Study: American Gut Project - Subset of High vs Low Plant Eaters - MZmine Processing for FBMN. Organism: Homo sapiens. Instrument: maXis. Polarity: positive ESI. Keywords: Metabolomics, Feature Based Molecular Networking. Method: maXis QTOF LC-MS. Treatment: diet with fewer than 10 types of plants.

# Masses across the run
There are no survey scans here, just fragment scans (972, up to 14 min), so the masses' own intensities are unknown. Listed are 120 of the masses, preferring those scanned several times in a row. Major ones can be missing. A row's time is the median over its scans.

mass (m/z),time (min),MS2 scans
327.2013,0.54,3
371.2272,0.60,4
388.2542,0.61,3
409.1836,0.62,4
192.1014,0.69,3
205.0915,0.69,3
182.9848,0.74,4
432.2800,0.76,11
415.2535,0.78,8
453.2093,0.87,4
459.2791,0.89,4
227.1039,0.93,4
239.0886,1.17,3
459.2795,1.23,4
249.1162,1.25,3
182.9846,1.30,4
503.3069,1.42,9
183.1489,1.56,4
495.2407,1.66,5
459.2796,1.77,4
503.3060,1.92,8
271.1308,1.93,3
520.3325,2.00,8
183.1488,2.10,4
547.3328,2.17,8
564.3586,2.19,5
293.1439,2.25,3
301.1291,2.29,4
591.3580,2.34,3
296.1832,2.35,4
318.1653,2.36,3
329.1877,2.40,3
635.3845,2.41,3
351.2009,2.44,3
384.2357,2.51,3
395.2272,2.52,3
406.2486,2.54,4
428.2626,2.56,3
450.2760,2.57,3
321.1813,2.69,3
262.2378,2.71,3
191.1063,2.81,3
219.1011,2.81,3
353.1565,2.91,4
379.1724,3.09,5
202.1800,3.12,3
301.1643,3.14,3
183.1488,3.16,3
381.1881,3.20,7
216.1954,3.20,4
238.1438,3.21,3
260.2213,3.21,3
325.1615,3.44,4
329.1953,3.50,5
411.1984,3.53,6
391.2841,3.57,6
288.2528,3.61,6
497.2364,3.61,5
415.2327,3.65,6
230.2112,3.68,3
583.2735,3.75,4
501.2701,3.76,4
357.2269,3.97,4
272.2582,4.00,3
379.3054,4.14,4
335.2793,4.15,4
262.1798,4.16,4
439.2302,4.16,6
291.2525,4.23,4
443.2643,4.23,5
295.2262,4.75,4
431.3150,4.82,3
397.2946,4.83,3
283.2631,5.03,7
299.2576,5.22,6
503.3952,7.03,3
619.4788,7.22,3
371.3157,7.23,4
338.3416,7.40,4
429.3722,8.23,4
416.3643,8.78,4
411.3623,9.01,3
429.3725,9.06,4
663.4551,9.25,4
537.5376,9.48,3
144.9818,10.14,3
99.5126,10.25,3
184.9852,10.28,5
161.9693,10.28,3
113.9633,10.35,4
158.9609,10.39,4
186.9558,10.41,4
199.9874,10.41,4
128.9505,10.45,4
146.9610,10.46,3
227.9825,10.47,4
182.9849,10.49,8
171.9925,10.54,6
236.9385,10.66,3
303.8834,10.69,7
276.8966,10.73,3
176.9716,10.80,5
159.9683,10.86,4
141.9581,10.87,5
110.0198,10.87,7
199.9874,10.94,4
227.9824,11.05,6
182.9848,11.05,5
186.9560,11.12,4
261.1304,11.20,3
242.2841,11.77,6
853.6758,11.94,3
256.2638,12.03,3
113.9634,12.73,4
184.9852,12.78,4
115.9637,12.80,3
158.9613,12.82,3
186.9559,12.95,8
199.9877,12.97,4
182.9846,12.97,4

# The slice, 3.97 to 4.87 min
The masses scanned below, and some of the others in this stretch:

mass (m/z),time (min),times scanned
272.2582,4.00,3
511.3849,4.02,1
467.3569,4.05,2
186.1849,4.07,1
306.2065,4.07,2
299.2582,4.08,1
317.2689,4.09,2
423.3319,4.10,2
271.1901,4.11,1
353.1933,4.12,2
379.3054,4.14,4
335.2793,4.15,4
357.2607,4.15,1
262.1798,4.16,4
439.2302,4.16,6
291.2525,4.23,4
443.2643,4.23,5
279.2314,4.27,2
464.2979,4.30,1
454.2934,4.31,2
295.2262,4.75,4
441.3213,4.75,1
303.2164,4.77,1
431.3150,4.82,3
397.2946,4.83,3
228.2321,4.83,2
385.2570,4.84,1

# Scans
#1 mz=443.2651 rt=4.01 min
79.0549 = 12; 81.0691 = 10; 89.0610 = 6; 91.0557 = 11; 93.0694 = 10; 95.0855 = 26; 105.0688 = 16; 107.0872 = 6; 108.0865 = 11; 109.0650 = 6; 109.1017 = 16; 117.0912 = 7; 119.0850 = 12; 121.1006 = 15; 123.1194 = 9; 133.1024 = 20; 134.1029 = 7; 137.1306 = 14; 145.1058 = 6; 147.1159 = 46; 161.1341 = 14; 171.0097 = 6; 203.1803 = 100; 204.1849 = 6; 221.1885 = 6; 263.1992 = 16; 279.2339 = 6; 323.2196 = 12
Ion formula probably C23H39O8+. Confidence 0.56.
Chance of each structure for C23H38O8 [M+H]+: 11% Cochliobolin E, CC(=O)OCC1C2C(COC3OC(CO)C(O)C(O)C3O)=C(C)C1(C)CCC2C(C)C; 89% not listed
Peak formulas, by exact mass: 79.0549 C6H7+; 81.0691 C6H9+; 93.0694 C7H9+; 95.0855 C7H11+; 105.0688 C8H9+; 109.0650 C7H9O+; 109.1017 C8H13+; 117.0912 C6H13O2+; 119.0850 C9H11+; 121.1006 C9H13+; 147.1159 C11H15+; 221.1885 C15H25O+; 263.1992 C17H27O2+; 323.2196 C19H31O4+

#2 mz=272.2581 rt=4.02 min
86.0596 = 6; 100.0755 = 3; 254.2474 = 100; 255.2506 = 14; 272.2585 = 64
Ion C16H34NO2+, likely [M+H]+ of C16H33NO2; structure open. Confidence 0.81.
Chance of each structure for C16H33NO2 [M+H]+: 11% CCCCCCCCCCCCN1CCOC(O)C1 (in silico); 89% not listed
Peak formulas, by exact mass: 86.0596 C4H8NO+; 254.2474 C16H32NO+ (H2O lost); 272.2585 C16H34NO2+ (precursor)

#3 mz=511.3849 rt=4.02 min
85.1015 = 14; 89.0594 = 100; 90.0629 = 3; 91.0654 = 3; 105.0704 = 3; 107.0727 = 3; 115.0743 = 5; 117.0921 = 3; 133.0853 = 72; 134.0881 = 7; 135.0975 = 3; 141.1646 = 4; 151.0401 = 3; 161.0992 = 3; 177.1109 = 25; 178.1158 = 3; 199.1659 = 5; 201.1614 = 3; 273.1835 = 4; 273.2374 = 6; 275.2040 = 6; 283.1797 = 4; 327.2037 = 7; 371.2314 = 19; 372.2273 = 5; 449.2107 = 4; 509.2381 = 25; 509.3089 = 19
Ion formula probably C26H55O9+. A better scan would help confirm this. Confidence 0.78.
Chance of each structure for C26H54O9 [M+H]+: 28% CCCCCCCCCCOCCOCCOCCOCCOCCOCCOCCOCCO; 4% CCCCCCC(CCC)OCCOCCOCCOCCOCCOCCOCCOCCO; 68% not listed
Peak formulas, by exact mass: 85.1015 C6H13+; 89.0594 C4H9O2+; 115.0743 C6H11O2+; 133.0853 C6H13O3+; 177.1109 C8H17O4+; 273.1835 C18H25O2+

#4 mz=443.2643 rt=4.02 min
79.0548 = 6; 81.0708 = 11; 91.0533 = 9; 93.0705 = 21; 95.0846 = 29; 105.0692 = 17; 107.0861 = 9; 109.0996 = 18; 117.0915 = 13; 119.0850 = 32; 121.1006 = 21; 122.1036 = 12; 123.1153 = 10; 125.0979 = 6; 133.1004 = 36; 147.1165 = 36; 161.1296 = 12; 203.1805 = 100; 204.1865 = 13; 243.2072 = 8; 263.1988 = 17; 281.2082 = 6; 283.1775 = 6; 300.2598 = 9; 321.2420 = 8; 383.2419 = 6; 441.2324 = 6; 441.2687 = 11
Ion formula probably C23H39O8+. Confidence 0.56.
Chance of each structure for C23H38O8 [M+H]+: 11% Cochliobolin E, CC(=O)OCC1C2C(COC3OC(CO)C(O)C(O)C3O)=C(C)C1(C)CCC2C(C)C; 89% not listed
Peak formulas, by exact mass: 79.0548 C6H7+; 91.0533 C7H7+; 93.0705 C7H9+; 95.0846 C7H11+; 105.0692 C8H9+; 107.0861 C8H11+; 117.0915 C6H13O2+; 119.0850 C9H11+; 121.1006 C9H13+; 133.1004 C10H13+; 147.1165 C11H15+; 263.1988 C17H27O2+; 321.2420 C20H33O3+; 383.2419 C21H35O6+ (C2H4O2 lost)

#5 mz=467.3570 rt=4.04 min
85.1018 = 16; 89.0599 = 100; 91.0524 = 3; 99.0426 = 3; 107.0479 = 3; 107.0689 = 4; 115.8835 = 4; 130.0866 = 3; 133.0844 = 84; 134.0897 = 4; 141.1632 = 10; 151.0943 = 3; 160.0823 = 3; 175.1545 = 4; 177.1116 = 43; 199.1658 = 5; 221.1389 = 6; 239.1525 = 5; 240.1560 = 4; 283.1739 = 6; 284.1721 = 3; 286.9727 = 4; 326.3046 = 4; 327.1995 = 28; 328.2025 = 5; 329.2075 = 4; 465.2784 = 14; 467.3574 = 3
Ion formula probably C24H51O8+. Another ion of the same compound would help confirm this. Confidence 0.67.
Peak formulas, by exact mass: 85.1018 C6H13+; 89.0599 C4H9O2+; 141.1632 C10H21+; 177.1116 C8H17O4+; 221.1389 C10H21O5+; 283.1739 C12H27O7+; 327.1995 C14H31O8+; 467.3574 C24H51O8+ (precursor)

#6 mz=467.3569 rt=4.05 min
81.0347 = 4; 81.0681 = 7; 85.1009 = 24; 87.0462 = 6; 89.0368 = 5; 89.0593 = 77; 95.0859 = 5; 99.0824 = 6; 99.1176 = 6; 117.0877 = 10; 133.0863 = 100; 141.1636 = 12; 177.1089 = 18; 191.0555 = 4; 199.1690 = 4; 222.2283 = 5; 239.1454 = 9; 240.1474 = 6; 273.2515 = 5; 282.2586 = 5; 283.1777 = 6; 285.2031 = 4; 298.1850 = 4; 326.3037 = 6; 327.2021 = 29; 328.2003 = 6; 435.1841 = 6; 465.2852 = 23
Ion formula probably C24H51O8+. Another ion of the same compound would help confirm this. Confidence 0.71.
Peak formulas, by exact mass: 85.1009 C6H13+; 89.0593 C4H9O2+; 95.0859 C7H11+; 133.0863 C6H13O3+; 141.1636 C10H21+; 327.2021 C14H31O8+

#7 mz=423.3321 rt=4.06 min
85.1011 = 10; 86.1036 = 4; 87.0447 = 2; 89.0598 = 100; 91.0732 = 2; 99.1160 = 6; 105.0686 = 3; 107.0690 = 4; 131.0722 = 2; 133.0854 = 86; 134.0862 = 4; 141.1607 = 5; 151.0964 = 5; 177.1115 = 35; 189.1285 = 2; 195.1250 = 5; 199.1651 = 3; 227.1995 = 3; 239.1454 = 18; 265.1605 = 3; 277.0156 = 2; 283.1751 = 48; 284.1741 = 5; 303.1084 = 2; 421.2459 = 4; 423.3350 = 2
Tentatively CCCCCCCCCCOCCOCCOCCOCCOCCOCCO or a related isomer (C22H46O7, [M+H]+). Confidence 0.62. Likely class: Organooxygen compounds.
Peak formulas, by exact mass: 85.1011 C6H13+; 89.0598 C4H9O2+; 99.1160 C7H15+; 133.0854 C6H13O3+; 151.0964 C6H15O4+; 177.1115 C8H17O4+; 283.1751 C12H27O7+; 423.3350 C22H47O7+ (precursor)

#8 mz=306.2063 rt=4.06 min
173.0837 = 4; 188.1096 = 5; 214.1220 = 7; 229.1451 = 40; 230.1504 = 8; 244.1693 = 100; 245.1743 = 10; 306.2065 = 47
Ion C18H28NO3+, likely [M+H]+ of C18H27NO3; structure open. Confidence 0.81.
Peak formulas, by exact mass: 229.1451 C15H19NO+•; 244.1693 C16H22NO+ (C2H6O2 lost); 306.2065 C18H28NO3+ (precursor)

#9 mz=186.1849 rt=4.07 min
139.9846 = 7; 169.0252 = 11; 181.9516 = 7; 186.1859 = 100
Ion formula probably C11H24NO+.

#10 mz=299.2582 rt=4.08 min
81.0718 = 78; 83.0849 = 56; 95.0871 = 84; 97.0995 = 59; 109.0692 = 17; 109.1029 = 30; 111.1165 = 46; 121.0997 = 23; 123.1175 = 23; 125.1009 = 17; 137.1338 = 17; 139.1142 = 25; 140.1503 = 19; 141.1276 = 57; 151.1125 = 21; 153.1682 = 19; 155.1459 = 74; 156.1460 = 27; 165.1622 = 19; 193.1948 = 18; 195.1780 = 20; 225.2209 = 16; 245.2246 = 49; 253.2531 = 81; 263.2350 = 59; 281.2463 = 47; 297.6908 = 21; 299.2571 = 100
The ion is C18H35O3+.

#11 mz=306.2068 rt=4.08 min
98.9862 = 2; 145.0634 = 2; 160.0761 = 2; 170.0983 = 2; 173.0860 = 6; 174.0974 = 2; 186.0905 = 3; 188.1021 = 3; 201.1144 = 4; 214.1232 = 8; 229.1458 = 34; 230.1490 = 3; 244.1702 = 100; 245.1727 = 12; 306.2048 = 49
Ion C18H28NO3+, likely [M+H]+ of C18H27NO3; structure open. Confidence 0.81.
Peak formulas, by exact mass: 229.1458 C15H19NO+•; 244.1702 C16H22NO+ (C2H6O2 lost); 306.2048 C18H28NO3+ (precursor)

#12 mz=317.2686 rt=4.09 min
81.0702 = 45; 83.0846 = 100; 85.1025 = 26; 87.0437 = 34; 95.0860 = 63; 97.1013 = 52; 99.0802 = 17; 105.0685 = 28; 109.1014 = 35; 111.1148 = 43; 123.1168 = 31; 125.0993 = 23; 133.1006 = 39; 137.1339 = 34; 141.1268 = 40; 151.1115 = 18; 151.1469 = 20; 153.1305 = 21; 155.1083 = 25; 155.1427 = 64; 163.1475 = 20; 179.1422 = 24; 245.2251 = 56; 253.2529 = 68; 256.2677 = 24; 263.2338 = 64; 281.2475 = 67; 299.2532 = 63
Level 3: related to the [M+H]+ ion of 8-hydroxy-8-(3-octyloxiran-2-yl)octanoic acid, CCCCCCCCC1OC1C(O)CCCCCCC(=O)O, with +H2 (+2.0157 Da). That gives C18H36O4 ([M+H]+). The link is tentative.
Peak formulas, by exact mass: 81.0702 C6H9+; 83.0846 C6H11+; 95.0860 C7H11+; 97.1013 C7H13+; 99.0802 C6H11O+; 109.1014 C8H13+; 123.1168 C9H15+; 133.1006 C10H13+; 141.1268 C9H17O+; 151.1115 C10H15O+; 151.1469 C11H19+; 155.1427 C10H19O+; 163.1475 C12H19+; 245.2251 C18H29+; 253.2529 C17H33O+ (CH2O2 + H2O lost); 281.2475 C18H33O2+ (2 H2O lost)

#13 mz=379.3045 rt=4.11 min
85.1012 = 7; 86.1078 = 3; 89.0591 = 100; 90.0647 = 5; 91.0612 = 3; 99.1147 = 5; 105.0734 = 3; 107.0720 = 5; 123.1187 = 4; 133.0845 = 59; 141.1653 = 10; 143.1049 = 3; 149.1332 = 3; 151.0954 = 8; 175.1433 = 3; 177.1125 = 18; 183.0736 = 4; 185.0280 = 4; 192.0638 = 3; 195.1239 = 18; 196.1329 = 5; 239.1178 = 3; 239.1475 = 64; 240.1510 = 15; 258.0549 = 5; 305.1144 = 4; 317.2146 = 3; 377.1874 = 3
Ion C20H43O6+, likely [M+H]+ of C20H42O6; structure open. A better scan would help confirm this. Confidence 0.77.
Chance of each structure for C20H42O6 [M+H]+: 29% 2-[2-[2-[2-(2-decoxyethoxy)ethoxy]ethoxy]ethoxy]ethanol, CCCCCCCCCCOCCOCCOCCOCCOCCO; 5% CCCCCCC(C)CCOCCOCCOCCOCCOCCO; 4% CC(C)CCCCCCCOCCOCCOCCOCCOCCO; 3% CCCCCC(C)CCCOCCOCCOCCOCCOCCO; 3% CCC(C)CCCCCCOCCOCCOCCOCCOCCO; 56% not listed
Peak formulas, by exact mass: 85.1012 C6H13+; 89.0591 C4H9O2+; 151.0954 C6H15O4+; 177.1125 C8H17O4+; 239.1475 C10H23O6+

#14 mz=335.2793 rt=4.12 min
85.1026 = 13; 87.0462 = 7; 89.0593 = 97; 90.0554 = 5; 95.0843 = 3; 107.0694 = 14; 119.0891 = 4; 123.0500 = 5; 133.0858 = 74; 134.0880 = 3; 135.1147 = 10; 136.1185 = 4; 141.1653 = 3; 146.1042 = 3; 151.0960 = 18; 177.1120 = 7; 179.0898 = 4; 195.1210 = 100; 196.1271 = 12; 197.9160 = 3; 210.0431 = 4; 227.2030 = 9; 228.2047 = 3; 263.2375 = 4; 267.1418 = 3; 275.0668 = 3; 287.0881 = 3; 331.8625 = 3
Ion C18H39O5+, likely [M+H]+ of C18H38O5; structure open. A better scan would help confirm this. Confidence 0.75.
Chance of each structure for C18H38O5 [M+H]+: 28% 2-[2-[2-(2-decoxyethoxy)ethoxy]ethoxy]ethanol, CCCCCCCCCCOCCOCCOCCOCCO; 4% 2-[2-[2-[2-(3-methylnonoxy)ethoxy]ethoxy]ethoxy]ethanol, CCCCCCC(C)CCOCCOCCOCCOCCO; 4% 2-[2-[2-[2-(2-methylnonoxy)ethoxy]ethoxy]ethoxy]ethanol, CCCCCCCC(C)COCCOCCOCCOCCO; 3% 2-[2-[2-[2-(6-methylnonoxy)ethoxy]ethoxy]ethoxy]ethanol, CCCC(C)CCCCCOCCOCCOCCOCCO; 61% not listed
Peak formulas, by exact mass: 107.0694 C4H11O3+; 151.0960 C6H15O4+; 263.2375 C18H31O+

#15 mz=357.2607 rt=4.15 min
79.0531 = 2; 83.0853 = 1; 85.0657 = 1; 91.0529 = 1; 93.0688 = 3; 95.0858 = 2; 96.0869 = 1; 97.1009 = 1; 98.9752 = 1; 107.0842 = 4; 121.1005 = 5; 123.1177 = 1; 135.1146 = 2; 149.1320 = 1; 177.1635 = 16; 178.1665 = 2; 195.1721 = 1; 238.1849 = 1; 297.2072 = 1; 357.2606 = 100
Comes out with scan 14, and the two masses fit one molecule, C18H38O5, as [M+H]+ there and [M+Na]+ here. Tentatively 2-[2-[2-(2-decoxyethoxy)ethoxy]ethoxy]ethanol, CCCCCCCCCCOCCOCCOCCOCCO or a related isomer (C18H38O5, [M+Na]+). Confidence 0.51. Likely class: Organooxygen compounds. Another ion of the same compound would help confirm this.
Peak formulas, by exact mass: 79.0531 C6H7+; 83.0853 C6H11+; 93.0688 C7H9+; 95.0858 C7H11+; 97.1009 C7H13+; 121.1005 C9H13+; 149.1320 C11H17+; 177.1635 C13H21+; 195.1721 C11H24NaO+; 357.2606 C18H38NaO5+ (precursor)

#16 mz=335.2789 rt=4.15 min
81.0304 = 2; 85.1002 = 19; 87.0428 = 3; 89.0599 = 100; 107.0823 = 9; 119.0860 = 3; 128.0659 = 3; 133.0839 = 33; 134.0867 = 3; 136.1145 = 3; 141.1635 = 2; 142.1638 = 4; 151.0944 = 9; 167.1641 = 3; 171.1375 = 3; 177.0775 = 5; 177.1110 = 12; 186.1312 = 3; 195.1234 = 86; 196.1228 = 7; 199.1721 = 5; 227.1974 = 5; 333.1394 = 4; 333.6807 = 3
Elutes with scan 15, and the two masses fit one molecule, C18H38O5, as [M+Na]+ there and [M+H]+ here. That would make the ion C18H39O5+.
Chance of each structure for C18H38O5 [M+H]+: 28% 2-[2-[2-(2-decoxyethoxy)ethoxy]ethoxy]ethanol, CCCCCCCCCCOCCOCCOCCOCCO; 72% not listed
Peak formulas, by exact mass: 85.1002 C6H13+; 195.1234 C8H19O5+

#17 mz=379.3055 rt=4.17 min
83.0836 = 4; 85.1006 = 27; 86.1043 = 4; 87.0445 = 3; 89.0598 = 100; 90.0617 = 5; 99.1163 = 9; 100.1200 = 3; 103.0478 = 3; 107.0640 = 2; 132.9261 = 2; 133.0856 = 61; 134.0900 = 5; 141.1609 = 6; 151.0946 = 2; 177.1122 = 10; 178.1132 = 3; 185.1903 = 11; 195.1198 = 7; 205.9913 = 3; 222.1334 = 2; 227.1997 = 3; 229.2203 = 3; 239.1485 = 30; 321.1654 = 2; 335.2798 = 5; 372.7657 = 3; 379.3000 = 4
Ion C20H43O6+, likely [M+H]+ of C20H42O6; structure open. Confidence 0.95. Likely class: Organooxygen compounds.
Peak formulas, by exact mass: 85.1006 C6H13+; 89.0598 C4H9O2+; 99.1163 C7H15+; 133.0856 C6H13O3+; 177.1122 C8H17O4+; 185.1903 C12H25O+; 239.1485 C10H23O6+; 335.2798 C18H39O5+ (C2H4O lost); 379.3000 C20H43O6+ (precursor)

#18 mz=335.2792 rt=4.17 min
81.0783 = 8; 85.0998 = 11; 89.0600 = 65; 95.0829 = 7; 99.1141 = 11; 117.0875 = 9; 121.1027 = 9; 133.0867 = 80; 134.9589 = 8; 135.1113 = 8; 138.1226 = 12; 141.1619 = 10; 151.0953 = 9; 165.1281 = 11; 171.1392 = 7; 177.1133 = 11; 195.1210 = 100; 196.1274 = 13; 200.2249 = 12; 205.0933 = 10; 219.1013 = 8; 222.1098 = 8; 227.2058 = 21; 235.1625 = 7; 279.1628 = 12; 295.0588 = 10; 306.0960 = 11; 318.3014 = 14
Elutes with scan 15, and together they fit one molecule, C18H38O5, as [M+Na]+ there and [M+H]+ here. The ion is then C18H39O5+.

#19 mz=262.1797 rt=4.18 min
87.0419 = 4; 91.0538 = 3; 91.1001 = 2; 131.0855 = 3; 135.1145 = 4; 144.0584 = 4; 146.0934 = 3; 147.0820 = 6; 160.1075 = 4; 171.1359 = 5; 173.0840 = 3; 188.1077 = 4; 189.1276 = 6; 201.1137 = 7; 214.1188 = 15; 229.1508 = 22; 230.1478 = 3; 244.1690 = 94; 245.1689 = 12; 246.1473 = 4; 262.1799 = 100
The ion is C16H24NO2+. A better scan would help confirm this. Confidence 0.96.
Peak formulas, by exact mass: 188.1077 C12H14NO+ (C4H10O lost); 189.1276 C13H17O+ (C3H7NO lost); 244.1690 C16H22NO+ (H2O lost); 246.1473 C15H20NO2+ (CH4 lost); 262.1799 C16H24NO2+ (precursor)

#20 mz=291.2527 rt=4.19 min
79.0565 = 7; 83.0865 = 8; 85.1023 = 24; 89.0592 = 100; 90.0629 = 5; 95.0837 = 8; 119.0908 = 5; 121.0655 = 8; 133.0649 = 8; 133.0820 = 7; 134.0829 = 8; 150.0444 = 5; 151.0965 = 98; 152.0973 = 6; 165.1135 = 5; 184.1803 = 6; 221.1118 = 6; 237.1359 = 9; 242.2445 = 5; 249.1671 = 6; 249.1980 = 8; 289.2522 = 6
Ion C16H35O4+, likely [M+H]+ of C16H34O4; structure open. A better scan would help confirm this. Confidence 0.88.
Chance of each structure for C16H34O4 [M+H]+: 40% 2-[2-(2-decoxyethoxy)ethoxy]ethanol, CCCCCCCCCCOCCOCCOCCO; 3% 2-[2-[2-(3-methylnonoxy)ethoxy]ethoxy]ethanol, CCCCCCC(C)CCOCCOCCOCCO; 57% not listed
Peak formulas, by exact mass: 151.0965 C6H15O4+

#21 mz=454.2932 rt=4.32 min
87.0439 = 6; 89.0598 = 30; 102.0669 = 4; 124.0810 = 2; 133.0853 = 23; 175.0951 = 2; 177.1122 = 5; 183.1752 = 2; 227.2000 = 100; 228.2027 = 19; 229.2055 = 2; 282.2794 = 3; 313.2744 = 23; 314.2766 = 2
The ion is C21H45NO7P+. Confidence 1.00.
Peak formulas, by exact mass: 87.0439 C4H7O2+; 89.0598 C4H9O2+; 133.0853 C6H13O3+; 177.1122 C8H17O4+; 227.2000 C14H27O2+; 313.2744 C19H37O3+

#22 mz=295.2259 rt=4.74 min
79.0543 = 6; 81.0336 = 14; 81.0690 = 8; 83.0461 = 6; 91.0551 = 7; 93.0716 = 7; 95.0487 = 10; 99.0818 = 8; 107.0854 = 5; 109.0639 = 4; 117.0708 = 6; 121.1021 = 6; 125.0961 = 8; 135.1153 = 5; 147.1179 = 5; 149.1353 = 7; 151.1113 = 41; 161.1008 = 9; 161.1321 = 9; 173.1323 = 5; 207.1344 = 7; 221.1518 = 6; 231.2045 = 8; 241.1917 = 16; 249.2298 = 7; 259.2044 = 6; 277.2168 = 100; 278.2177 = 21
The ion is C18H31O3+. Confidence 1.00.
Peak formulas, by exact mass: 79.0543 C6H7+; 81.0336 C5H5O+; 81.0690 C6H9+; 95.0487 C6H7O+; 107.0854 C8H11+; 109.0639 C7H9O+; 125.0961 C8H13O+; 151.1113 C10H15O+; 161.1321 C12H17+; 221.1518 C14H21O2+ (C4H10O lost); 259.2044 C18H27O+ (2 H2O lost); 277.2168 C18H29O2+ (H2O lost)

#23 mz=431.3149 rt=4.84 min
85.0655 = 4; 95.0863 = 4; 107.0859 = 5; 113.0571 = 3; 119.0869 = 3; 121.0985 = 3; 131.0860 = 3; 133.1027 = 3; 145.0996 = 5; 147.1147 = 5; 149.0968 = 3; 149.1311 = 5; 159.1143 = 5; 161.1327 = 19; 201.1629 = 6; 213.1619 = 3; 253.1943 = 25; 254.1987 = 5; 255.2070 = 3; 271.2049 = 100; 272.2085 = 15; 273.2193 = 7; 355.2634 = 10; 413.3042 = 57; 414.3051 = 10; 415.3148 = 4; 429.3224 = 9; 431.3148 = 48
The ion is C27H43O4+. Confidence 1.00. Likely class: Steroids and steroid derivatives.
Peak formulas, by exact mass: 95.0863 C7H11+; 107.0859 C8H11+; 149.1311 C11H17+; 161.1327 C12H17+; 201.1629 C15H21+; 253.1943 C19H25+; 271.2049 C19H27O+; 273.2193 C19H29O+; 355.2634 C24H35O2+ (C3H8O2 lost); 413.3042 C27H41O3+ (H2O lost); 431.3148 C27H43O4+ (precursor)

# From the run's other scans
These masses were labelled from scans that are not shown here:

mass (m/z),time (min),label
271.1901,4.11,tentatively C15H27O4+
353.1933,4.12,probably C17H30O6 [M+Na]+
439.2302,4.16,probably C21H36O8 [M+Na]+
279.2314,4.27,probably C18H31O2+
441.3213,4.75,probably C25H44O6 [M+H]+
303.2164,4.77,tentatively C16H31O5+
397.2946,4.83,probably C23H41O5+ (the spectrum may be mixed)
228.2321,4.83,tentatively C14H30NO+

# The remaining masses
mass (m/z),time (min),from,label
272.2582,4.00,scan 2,probably C16H33NO2 [M+H]+
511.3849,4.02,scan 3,"tentatively C26H55O9+, in a PEG-type series, so probably a contaminant"
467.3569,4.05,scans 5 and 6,"tentatively C24H51O8+, in a PEG-type series, so probably a contaminant"
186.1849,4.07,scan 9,tentatively C11H24NO+
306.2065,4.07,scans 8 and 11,probably C18H27NO3 [M+H]+
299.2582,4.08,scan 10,probably C18H35O3+
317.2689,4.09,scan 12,probably C18H36O4 [M+H]+
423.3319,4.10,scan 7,"tentatively CCCCCCCCCCOCCOCCOCCOCCOCCOCCO or an isomer, C22H46O7 [M+H]+, usually a lab contaminant"
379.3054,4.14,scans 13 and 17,"probably C20H42O6 [M+H]+, in a PEG-type series, so probably a contaminant"
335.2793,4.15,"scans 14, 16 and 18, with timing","probably [M+H]+ of the molecule that gives 357.2607 (C18H38O5), usually a lab contaminant"
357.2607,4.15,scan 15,"tentatively 2-[2-[2-(2-decoxyethoxy)ethoxy]ethoxy]ethanol or an isomer, C18H38O5 [M+Na]+, usually a lab contaminant"
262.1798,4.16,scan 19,probably C16H24NO2+
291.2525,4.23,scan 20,"probably C16H34O4 [M+H]+, in a PEG-type series, so probably a contaminant"
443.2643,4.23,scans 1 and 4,tentatively C23H39O8+
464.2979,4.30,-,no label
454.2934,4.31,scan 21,C21H45NO7P+
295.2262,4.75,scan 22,C18H31O3+
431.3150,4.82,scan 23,C27H43O4+
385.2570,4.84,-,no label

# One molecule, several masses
- At 4.15 min, 2 masses probably come from one molecule, tentatively 2-[2-[2-(2-decoxyethoxy)ethoxy]ethoxy]ethanol or an isomer (C18H38O5), usually a lab contaminant: 357.2607 [M+Na]+ and 335.2793 [M+H]+.